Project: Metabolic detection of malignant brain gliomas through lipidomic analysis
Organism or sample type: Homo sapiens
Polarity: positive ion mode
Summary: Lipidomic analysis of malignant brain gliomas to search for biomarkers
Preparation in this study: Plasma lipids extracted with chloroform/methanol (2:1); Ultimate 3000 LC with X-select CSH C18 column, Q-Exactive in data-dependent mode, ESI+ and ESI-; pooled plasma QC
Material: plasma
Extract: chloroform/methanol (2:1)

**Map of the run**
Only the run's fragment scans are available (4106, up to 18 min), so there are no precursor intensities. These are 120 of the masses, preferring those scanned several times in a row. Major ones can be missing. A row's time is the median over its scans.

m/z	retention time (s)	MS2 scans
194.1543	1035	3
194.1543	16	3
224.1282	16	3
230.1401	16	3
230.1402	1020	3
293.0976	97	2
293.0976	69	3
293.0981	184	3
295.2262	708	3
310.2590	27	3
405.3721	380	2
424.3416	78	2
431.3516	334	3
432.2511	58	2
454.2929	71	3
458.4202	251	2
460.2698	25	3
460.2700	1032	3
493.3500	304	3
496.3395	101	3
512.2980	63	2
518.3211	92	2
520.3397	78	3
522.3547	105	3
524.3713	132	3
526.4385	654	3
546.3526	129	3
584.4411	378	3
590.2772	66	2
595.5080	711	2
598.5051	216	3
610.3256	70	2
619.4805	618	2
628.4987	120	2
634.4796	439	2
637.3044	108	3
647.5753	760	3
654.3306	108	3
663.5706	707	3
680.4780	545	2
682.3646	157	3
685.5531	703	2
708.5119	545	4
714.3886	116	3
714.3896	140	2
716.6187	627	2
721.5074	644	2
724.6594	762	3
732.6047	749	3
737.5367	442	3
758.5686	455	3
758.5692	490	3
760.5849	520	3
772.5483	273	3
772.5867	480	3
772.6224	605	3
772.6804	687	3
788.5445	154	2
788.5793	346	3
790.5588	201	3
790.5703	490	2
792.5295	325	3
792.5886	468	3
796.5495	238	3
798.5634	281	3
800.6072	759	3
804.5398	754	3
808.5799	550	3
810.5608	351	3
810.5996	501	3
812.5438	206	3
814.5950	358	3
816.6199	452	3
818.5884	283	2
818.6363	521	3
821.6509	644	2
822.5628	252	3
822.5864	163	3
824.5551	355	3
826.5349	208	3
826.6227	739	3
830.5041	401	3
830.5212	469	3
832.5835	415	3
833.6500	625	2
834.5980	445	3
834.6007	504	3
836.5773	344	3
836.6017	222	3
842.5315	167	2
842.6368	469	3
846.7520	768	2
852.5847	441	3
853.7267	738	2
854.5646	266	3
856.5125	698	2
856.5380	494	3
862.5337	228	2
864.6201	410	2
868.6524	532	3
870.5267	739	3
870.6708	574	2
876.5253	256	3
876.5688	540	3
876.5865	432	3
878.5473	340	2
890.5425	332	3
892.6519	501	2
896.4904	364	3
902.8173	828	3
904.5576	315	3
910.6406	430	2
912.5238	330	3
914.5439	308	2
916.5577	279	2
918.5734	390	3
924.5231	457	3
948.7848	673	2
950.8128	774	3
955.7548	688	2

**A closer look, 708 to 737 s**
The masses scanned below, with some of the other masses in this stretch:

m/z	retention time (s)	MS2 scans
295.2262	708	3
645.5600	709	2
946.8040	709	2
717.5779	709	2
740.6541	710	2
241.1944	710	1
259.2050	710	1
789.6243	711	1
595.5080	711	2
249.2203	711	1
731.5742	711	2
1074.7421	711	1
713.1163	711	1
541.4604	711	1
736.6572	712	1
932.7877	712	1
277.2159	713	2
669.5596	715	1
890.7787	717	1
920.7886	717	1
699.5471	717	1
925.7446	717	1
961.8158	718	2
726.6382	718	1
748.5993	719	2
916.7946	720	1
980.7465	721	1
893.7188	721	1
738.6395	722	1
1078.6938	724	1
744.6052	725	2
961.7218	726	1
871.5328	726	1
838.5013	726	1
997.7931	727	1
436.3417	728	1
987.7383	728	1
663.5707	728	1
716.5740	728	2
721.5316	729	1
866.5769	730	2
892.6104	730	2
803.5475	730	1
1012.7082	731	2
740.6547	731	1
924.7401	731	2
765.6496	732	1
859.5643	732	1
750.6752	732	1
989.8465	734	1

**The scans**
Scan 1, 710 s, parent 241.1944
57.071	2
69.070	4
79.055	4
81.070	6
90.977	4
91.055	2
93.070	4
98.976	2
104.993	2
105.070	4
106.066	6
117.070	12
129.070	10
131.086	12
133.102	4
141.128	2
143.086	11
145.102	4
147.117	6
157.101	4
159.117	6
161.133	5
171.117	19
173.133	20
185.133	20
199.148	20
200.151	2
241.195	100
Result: Composition C18H25+; not identified further. Confidence 0.99.
Fragment ions:
- 57.071 C4H9+
- 69.070 C5H9+
- 79.055 C6H7+
- 81.070 C6H9+
- 91.055 C7H7+
- 93.070 C7H9+
- 105.070 C8H9+
- 117.070 C9H9+
- 129.070 C10H9+
- 131.086 C10H11+
- 133.102 C10H13+
- 143.086 C11H11+
- 145.102 C11H13+
- 147.117 C11H15+
- 157.101 C12H13+
- 159.117 C12H15+
- 161.133 C12H17+
- 171.117 C13H15+
- 173.133 C13H17+
- 185.133 C14H17+
- 199.148 C15H19+
- 241.195 C18H25+ (precursor)

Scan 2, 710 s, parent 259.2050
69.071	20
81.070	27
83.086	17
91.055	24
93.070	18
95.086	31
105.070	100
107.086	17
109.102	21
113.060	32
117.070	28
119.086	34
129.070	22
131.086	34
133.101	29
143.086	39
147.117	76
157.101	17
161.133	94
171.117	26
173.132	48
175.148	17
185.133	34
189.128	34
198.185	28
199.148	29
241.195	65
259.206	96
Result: Composition C18H27O+; not identified further. Confidence 1.00. Likely class: Fatty Acyls.
Fragment ions:
- 69.071 C5H9+
- 81.070 C6H9+
- 83.086 C6H11+
- 91.055 C7H7+
- 93.070 C7H9+
- 95.086 C7H11+
- 105.070 C8H9+
- 107.086 C8H11+
- 109.102 C8H13+
- 117.070 C9H9+
- 119.086 C9H11+
- 129.070 C10H9+
- 131.086 C10H11+
- 133.101 C10H13+
- 143.086 C11H11+
- 147.117 C11H15+
- 157.101 C12H13+
- 161.133 C12H17+
- 171.117 C13H15+
- 173.132 C13H17+
- 175.148 C13H19+
- 185.133 C14H17+
- 189.128 C13H17O+
- 199.148 C15H19+
- 241.195 C18H25+
- 259.206 C18H27O+ (precursor)

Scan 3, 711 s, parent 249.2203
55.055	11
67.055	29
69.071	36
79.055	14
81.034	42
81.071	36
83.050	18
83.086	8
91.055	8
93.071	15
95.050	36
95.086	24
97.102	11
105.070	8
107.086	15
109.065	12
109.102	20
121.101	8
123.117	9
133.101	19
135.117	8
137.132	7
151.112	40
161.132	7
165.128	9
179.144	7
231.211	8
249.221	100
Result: Composition C17H29O+; not identified further. Confidence 1.00.
Fragment ions:
- 55.055 C4H7+
- 67.055 C5H7+
- 69.071 C5H9+
- 79.055 C6H7+
- 81.034 C5H5O+
- 81.071 C6H9+
- 83.050 C5H7O+
- 83.086 C6H11+
- 91.055 C7H7+
- 93.071 C7H9+
- 95.050 C6H7O+
- 95.086 C7H11+
- 97.102 C7H13+
- 105.070 C8H9+
- 107.086 C8H11+
- 109.065 C7H9O+
- 109.102 C8H13+
- 121.101 C9H13+
- 123.117 C9H15+
- 133.101 C10H13+
- 135.117 C10H15+
- 137.132 C10H17+
- 151.112 C10H15O+
- 161.132 C12H17+
- 165.128 C11H17O+
- 179.144 C12H19O+
- 231.211 C17H27+
- 249.221 C17H29O+ (precursor)

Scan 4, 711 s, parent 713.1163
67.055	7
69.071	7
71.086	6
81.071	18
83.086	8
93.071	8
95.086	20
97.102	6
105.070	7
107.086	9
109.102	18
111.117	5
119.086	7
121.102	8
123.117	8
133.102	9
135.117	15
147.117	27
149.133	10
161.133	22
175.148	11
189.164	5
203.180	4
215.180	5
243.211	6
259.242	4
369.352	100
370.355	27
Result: Fragments with one fitting formula: 161.133 C12H17+, 149.133 C11H17+, 147.117 C11H15+, 135.117 C10H15+, 133.102 C10H13+, 123.117 C9H15+, 121.102 C9H13+, 119.086 C9H11+, 111.117 C8H15+, 109.102 C8H13+, 107.086 C8H11+, 105.070 C8H9+, 97.102 C7H13+, 95.086 C7H11+, 93.071 C7H9+, 83.086 C6H11+, 81.071 C6H9+, 71.086 C5H11+, 69.071 C5H9+, 67.055 C5H7+.

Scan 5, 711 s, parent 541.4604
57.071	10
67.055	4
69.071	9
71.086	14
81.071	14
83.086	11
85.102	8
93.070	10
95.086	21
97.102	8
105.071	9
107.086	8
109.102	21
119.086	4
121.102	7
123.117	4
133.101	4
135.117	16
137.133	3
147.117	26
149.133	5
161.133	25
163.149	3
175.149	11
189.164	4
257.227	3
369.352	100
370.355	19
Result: Likely formula C36H60O3 ([M+H]+, ion C36H61O3+). Confidence 0.95. Likely class: Steroids and steroid derivatives.
Chance of each structure for C36H60O3 [M+H]+:
- CC(=O)CCCCCCC(=O)OC1CCC2(C)C(=CCC3C2CCC2(C)C(C(C)CCCC(C)C)CCC32)C1: 16%
- CC(C)CCCC(C)C1CCC2C3CC=C4CC(OC(=O)CCCCCCCC=O)CCC4(C)C3CCC12C: 11%
- CC(C)CCCC(C)C1CCC2C3CC=C4CC(OC(=O)CCC(=O)CC(C)(C)C)CCC4(C)C3CCC12C: 5%
- other: 68%
Fragment ions:
- 57.071 C4H9+
- 67.055 C5H7+
- 69.071 C5H9+
- 71.086 C5H11+
- 81.071 C6H9+
- 83.086 C6H11+
- 85.102 C6H13+
- 93.070 C7H9+
- 95.086 C7H11+
- 97.102 C7H13+
- 105.071 C8H9+
- 107.086 C8H11+
- 109.102 C8H13+
- 119.086 C9H11+
- 121.102 C9H13+
- 123.117 C9H15+
- 135.117 C10H15+
- 147.117 C11H15+
- 149.133 C11H17+
- 161.133 C12H17+
- 175.149 C13H19+
- 189.164 C14H21+
- 369.352 C27H45+

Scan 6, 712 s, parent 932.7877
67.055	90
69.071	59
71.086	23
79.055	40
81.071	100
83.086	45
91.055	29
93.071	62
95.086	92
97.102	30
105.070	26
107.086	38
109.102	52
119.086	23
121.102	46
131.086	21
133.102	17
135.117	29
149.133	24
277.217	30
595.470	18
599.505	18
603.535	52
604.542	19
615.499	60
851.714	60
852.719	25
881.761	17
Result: Tentative composition C57H106NO8+.
Fragment ions:
- 67.055 C5H7+
- 69.071 C5H9+
- 71.086 C5H11+
- 79.055 C6H7+
- 81.071 C6H9+
- 83.086 C6H11+
- 91.055 C7H7+
- 93.071 C7H9+
- 95.086 C7H11+
- 97.102 C7H13+
- 105.070 C8H9+
- 107.086 C8H11+
- 109.102 C8H13+
- 119.086 C9H11+
- 121.102 C9H13+
- 131.086 C10H11+
- 133.102 C10H13+
- 135.117 C10H15+
- 149.133 C11H17+
- 277.217 C18H29O2+
- 599.505 C39H67O4+
- 603.535 C39H71O4+
- 604.542 C39H72O4+•
- 615.499 C39H67O5+
- 851.714 C55H95O6+

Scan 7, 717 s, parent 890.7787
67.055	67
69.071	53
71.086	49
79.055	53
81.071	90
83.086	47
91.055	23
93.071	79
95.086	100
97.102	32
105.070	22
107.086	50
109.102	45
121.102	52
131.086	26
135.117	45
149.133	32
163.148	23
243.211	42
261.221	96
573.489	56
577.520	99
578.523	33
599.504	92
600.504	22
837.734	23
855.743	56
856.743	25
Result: Composition C55H104NO7+; not identified further. Confidence 0.93.
Fragment ions:
- 67.055 C5H7+
- 69.071 C5H9+
- 71.086 C5H11+
- 79.055 C6H7+
- 81.071 C6H9+
- 83.086 C6H11+
- 91.055 C7H7+
- 93.071 C7H9+
- 95.086 C7H11+
- 97.102 C7H13+
- 105.070 C8H9+
- 107.086 C8H11+
- 109.102 C8H13+
- 121.102 C9H13+
- 131.086 C10H11+
- 135.117 C10H15+
- 149.133 C11H17+
- 163.148 C12H19+
- 243.211 C18H27+
- 261.221 C18H29O+
- 573.489 C37H65O4+
- 577.520 C37H69O4+
- 837.734 C55H97O5+
- 855.743 C55H99O6+
- 856.743 C54H98NO6+

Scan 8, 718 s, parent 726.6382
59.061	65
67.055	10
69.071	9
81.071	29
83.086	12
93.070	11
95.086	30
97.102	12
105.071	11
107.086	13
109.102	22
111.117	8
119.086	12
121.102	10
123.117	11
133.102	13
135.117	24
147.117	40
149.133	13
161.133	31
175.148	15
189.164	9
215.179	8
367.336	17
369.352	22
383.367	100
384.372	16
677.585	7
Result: Composition C47H84NO4+; not identified further. Another ion of the same compound would help confirm this. Confidence 0.91.
Fragment ions:
- 67.055 C5H7+
- 69.071 C5H9+
- 81.071 C6H9+
- 83.086 C6H11+
- 93.070 C7H9+
- 95.086 C7H11+
- 97.102 C7H13+
- 105.071 C8H9+
- 107.086 C8H11+
- 109.102 C8H13+
- 111.117 C8H15+
- 119.086 C9H11+
- 121.102 C9H13+
- 123.117 C9H15+
- 133.102 C10H13+
- 135.117 C10H15+
- 147.117 C11H15+
- 149.133 C11H17+
- 161.133 C12H17+
- 175.148 C13H19+
- 189.164 C14H21+
- 215.179 C16H23+
- 367.336 C27H43+
- 369.352 C27H45+
- 383.367 C28H47+

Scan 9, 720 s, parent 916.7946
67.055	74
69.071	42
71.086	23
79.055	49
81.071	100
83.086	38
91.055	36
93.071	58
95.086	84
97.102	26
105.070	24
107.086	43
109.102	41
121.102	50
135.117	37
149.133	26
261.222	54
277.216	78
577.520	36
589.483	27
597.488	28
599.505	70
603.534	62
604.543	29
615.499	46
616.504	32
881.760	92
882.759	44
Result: Composition C57H106NO7+; not identified further. Confidence 0.91. Likely class: Glycerolipids.
Fragment ions:
- 67.055 C5H7+
- 69.071 C5H9+
- 71.086 C5H11+
- 79.055 C6H7+
- 81.071 C6H9+
- 83.086 C6H11+
- 91.055 C7H7+
- 93.071 C7H9+
- 95.086 C7H11+
- 97.102 C7H13+
- 105.070 C8H9+
- 107.086 C8H11+
- 109.102 C8H13+
- 121.102 C9H13+
- 135.117 C10H15+
- 149.133 C11H17+
- 261.222 C18H29O+
- 277.216 C18H29O2+
- 577.520 C37H69O4+
- 589.483 C37H65O5+
- 599.505 C39H67O4+
- 603.534 C39H71O4+
- 604.543 C39H72O4+•
- 615.499 C39H67O5+
- 881.760 C57H101O6+
- 882.759 C56H100NO6+

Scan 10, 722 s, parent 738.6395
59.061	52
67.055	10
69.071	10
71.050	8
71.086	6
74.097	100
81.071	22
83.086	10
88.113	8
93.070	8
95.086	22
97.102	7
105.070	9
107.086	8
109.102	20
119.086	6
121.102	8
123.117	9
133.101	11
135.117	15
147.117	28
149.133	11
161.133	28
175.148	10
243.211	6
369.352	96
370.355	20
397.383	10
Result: Composition C48H84NO4+; not identified further. Confidence 0.94.
Fragment ions:
- 67.055 C5H7+
- 69.071 C5H9+
- 71.050 C4H7O+
- 71.086 C5H11+
- 81.071 C6H9+
- 83.086 C6H11+
- 93.070 C7H9+
- 95.086 C7H11+
- 97.102 C7H13+
- 105.070 C8H9+
- 107.086 C8H11+
- 109.102 C8H13+
- 119.086 C9H11+
- 121.102 C9H13+
- 123.117 C9H15+
- 133.101 C10H13+
- 135.117 C10H15+
- 147.117 C11H15+
- 149.133 C11H17+
- 161.133 C12H17+
- 175.148 C13H19+
- 243.211 C18H27+
- 369.352 C27H45+
- 397.383 C29H49+

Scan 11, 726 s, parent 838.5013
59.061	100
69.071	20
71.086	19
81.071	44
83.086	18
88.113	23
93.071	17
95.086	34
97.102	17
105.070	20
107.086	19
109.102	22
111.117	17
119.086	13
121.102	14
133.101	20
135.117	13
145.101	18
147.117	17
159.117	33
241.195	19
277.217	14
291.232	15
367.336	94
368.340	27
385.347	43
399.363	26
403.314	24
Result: Fragments with one fitting formula: 159.117 C12H15+, 147.117 C11H15+, 145.101 C11H13+, 135.117 C10H15+, 133.101 C10H13+, 121.102 C9H13+, 119.086 C9H11+, 111.117 C8H15+, 109.102 C8H13+, 107.086 C8H11+, 105.070 C8H9+, 97.102 C7H13+, 95.086 C7H11+, 93.071 C7H9+, 88.113 C5H14N+, 83.086 C6H11+, 81.071 C6H9+, 71.086 C5H11+, 69.071 C5H9+, 59.061 C2H7N2+.

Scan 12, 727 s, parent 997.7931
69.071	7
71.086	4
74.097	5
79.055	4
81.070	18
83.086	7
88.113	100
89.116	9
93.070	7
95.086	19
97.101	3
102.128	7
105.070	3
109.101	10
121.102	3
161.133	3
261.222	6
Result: Tentative composition C58H109O12+. Another ion of the same compound would help confirm this. Some main peaks are unassigned, so the spectrum may be mixed.

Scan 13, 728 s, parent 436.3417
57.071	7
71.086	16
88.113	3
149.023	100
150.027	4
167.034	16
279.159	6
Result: Likely formula C26H42O4 ([M+NH4]+, ion C26H46NO4+). Confidence 0.92. Likely class: Benzene and substituted derivatives.
Chance of each structure for C26H42O4 [M+NH4]+:
- Dinonyl phthalate, CCCCCCCCCOC(=O)c1ccccc1C(=O)OCCCCCCCCC: 11%
- Octyl decyl phthalate, CCCCCCCCCCOC(=O)c1ccccc1C(=O)OCCCCCCCC: 5%
- 1-O-heptyl 2-O-undecyl benzene-1,2-dicarboxylate, CCCCCCCCCCCOC(=O)c1ccccc1C(=O)OCCCCCCC: 4%
- bis(2-ethylheptyl) benzene-1,2-dicarboxylate, CCCCCC(CC)COC(=O)c1ccccc1C(=O)OCC(CC)CCCCC: 3%
- other: 77%
Fragment ions:
- 57.071 C4H9+
- 71.086 C5H11+
- 149.023 C8H5O3+
- 167.034 C8H7O4+
- 279.159 C16H23O4+

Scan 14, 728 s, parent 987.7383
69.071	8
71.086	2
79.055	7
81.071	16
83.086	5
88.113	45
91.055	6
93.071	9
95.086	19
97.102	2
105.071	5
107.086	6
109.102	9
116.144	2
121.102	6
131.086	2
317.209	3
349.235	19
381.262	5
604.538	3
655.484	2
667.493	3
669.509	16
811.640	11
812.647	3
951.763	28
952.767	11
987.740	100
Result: Precursor loses HCl to 951.763. Fragments with one fitting formula: 131.086 C10H11+, 121.102 C9H13+, 109.102 C8H13+, 107.086 C8H11+, 105.071 C8H9+, 97.102 C7H13+, 95.086 C7H11+, 93.071 C7H9+, 91.055 C7H7+, 88.113 C5H14N+, 83.086 C6H11+, 81.071 C6H9+, 79.055 C6H7+, 69.071 C5H9+.

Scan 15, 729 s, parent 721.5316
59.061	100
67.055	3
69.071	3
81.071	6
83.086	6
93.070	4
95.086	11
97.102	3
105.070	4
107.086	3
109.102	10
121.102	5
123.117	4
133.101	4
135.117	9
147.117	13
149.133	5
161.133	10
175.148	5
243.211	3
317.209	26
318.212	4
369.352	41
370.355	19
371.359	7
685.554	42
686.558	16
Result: Fragments with one fitting formula: 161.133 C12H17+, 149.133 C11H17+, 147.117 C11H15+, 135.117 C10H15+, 121.102 C9H13+, 109.102 C8H13+, 95.086 C7H11+, 83.086 C6H11+, 81.071 C6H9+, 59.061 C2H7N2+.

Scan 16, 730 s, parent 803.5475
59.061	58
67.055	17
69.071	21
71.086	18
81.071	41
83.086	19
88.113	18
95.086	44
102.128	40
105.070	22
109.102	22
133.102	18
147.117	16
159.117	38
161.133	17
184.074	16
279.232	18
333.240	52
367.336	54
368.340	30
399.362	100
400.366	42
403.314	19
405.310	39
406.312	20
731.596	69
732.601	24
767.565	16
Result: Fragments with one fitting formula: 161.133 C12H17+, 159.117 C12H15+, 147.117 C11H15+, 133.102 C10H13+, 109.102 C8H13+, 105.070 C8H9+, 102.128 C6H16N+, 95.086 C7H11+, 88.113 C5H14N+, 83.086 C6H11+, 81.071 C6H9+, 71.086 C5H11+, 69.071 C5H9+, 67.055 C5H7+, 59.061 C2H7N2+.

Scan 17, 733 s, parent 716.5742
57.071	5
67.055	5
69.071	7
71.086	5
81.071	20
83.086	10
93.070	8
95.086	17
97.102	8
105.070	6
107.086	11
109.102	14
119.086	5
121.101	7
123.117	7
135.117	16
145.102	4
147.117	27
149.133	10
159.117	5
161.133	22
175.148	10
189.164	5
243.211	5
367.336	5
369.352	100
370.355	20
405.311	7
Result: Fragments with one fitting formula: 161.133 C12H17+, 159.117 C12H15+, 149.133 C11H17+, 147.117 C11H15+, 135.117 C10H15+, 123.117 C9H15+, 121.101 C9H13+, 119.086 C9H11+, 109.102 C8H13+, 107.086 C8H11+, 105.070 C8H9+, 97.102 C7H13+, 95.086 C7H11+, 93.070 C7H9+, 83.086 C6H11+, 81.071 C6H9+, 69.071 C5H9+, 57.071 C4H9+.

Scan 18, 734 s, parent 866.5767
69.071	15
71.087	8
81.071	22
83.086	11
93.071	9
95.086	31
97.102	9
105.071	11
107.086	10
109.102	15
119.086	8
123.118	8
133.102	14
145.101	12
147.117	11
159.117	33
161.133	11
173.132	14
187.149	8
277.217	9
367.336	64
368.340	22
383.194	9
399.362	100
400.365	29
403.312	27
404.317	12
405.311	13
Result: Fragments with one fitting formula: 161.133 C12H17+, 159.117 C12H15+, 147.117 C11H15+, 145.101 C11H13+, 133.102 C10H13+, 123.118 C9H15+, 119.086 C9H11+, 109.102 C8H13+, 107.086 C8H11+, 105.071 C8H9+, 97.102 C7H13+, 95.086 C7H11+, 93.071 C7H9+, 83.086 C6H11+, 81.071 C6H9+, 71.087 C5H11+, 69.071 C5H9+.

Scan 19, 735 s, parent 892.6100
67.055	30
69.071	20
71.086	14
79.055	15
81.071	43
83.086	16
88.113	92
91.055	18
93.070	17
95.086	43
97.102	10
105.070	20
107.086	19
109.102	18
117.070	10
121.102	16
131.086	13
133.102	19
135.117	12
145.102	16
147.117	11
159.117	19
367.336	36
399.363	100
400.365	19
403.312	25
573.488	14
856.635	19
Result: Precursor loses HCl to 856.635. Fragments with one fitting formula: 159.117 C12H15+, 147.117 C11H15+, 145.102 C11H13+, 135.117 C10H15+, 133.102 C10H13+, 131.086 C10H11+, 121.102 C9H13+, 117.070 C9H9+, 109.102 C8H13+, 107.086 C8H11+, 105.070 C8H9+, 97.102 C7H13+, 95.086 C7H11+, 93.070 C7H9+, 91.055 C7H7+, 88.113 C5H14N+, 83.086 C6H11+, 81.071 C6H9+, 79.055 C6H7+, 71.086 C5H11+, 69.071 C5H9+, 67.055 C5H7+. Often a marker: 91.055 (benzyl or tropylium); isomers are possible.

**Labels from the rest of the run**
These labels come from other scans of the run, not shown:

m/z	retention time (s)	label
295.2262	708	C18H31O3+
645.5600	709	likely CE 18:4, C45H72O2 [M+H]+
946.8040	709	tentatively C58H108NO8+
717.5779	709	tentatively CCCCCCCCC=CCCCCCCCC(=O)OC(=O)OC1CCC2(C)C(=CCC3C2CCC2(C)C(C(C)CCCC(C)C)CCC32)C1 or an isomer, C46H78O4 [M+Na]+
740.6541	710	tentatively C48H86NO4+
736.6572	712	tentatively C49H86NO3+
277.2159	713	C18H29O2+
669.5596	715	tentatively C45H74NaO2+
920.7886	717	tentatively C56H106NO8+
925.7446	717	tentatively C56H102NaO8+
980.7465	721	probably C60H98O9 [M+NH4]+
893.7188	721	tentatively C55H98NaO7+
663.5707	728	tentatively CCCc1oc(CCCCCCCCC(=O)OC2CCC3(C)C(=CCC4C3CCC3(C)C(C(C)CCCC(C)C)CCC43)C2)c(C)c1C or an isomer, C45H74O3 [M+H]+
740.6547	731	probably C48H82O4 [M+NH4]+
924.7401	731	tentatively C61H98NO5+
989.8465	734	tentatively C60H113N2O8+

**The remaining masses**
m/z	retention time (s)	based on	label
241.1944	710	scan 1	C18H25+
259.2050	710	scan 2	C18H27O+
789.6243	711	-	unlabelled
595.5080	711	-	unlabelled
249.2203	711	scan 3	C17H29O+
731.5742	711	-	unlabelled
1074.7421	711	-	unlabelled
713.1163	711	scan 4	unlabelled
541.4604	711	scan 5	probably C36H60O3 [M+H]+
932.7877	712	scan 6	tentatively C57H106NO8+
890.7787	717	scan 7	C55H104NO7+
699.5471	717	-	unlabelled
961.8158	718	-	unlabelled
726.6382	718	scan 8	probably C47H84NO4+
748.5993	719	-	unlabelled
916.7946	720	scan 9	C57H106NO7+
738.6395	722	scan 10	C48H84NO4+
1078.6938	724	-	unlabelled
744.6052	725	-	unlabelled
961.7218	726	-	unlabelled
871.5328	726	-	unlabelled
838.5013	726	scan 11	unlabelled
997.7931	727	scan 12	tentatively C58H109O12+ (the spectrum may be mixed)
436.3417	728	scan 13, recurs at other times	probably C26H42O4 [M+NH4]+ (perhaps background, or a peak's tail)
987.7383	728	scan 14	unlabelled
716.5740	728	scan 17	unlabelled
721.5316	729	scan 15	unlabelled
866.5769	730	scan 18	unlabelled
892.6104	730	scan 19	unlabelled
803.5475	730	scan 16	unlabelled
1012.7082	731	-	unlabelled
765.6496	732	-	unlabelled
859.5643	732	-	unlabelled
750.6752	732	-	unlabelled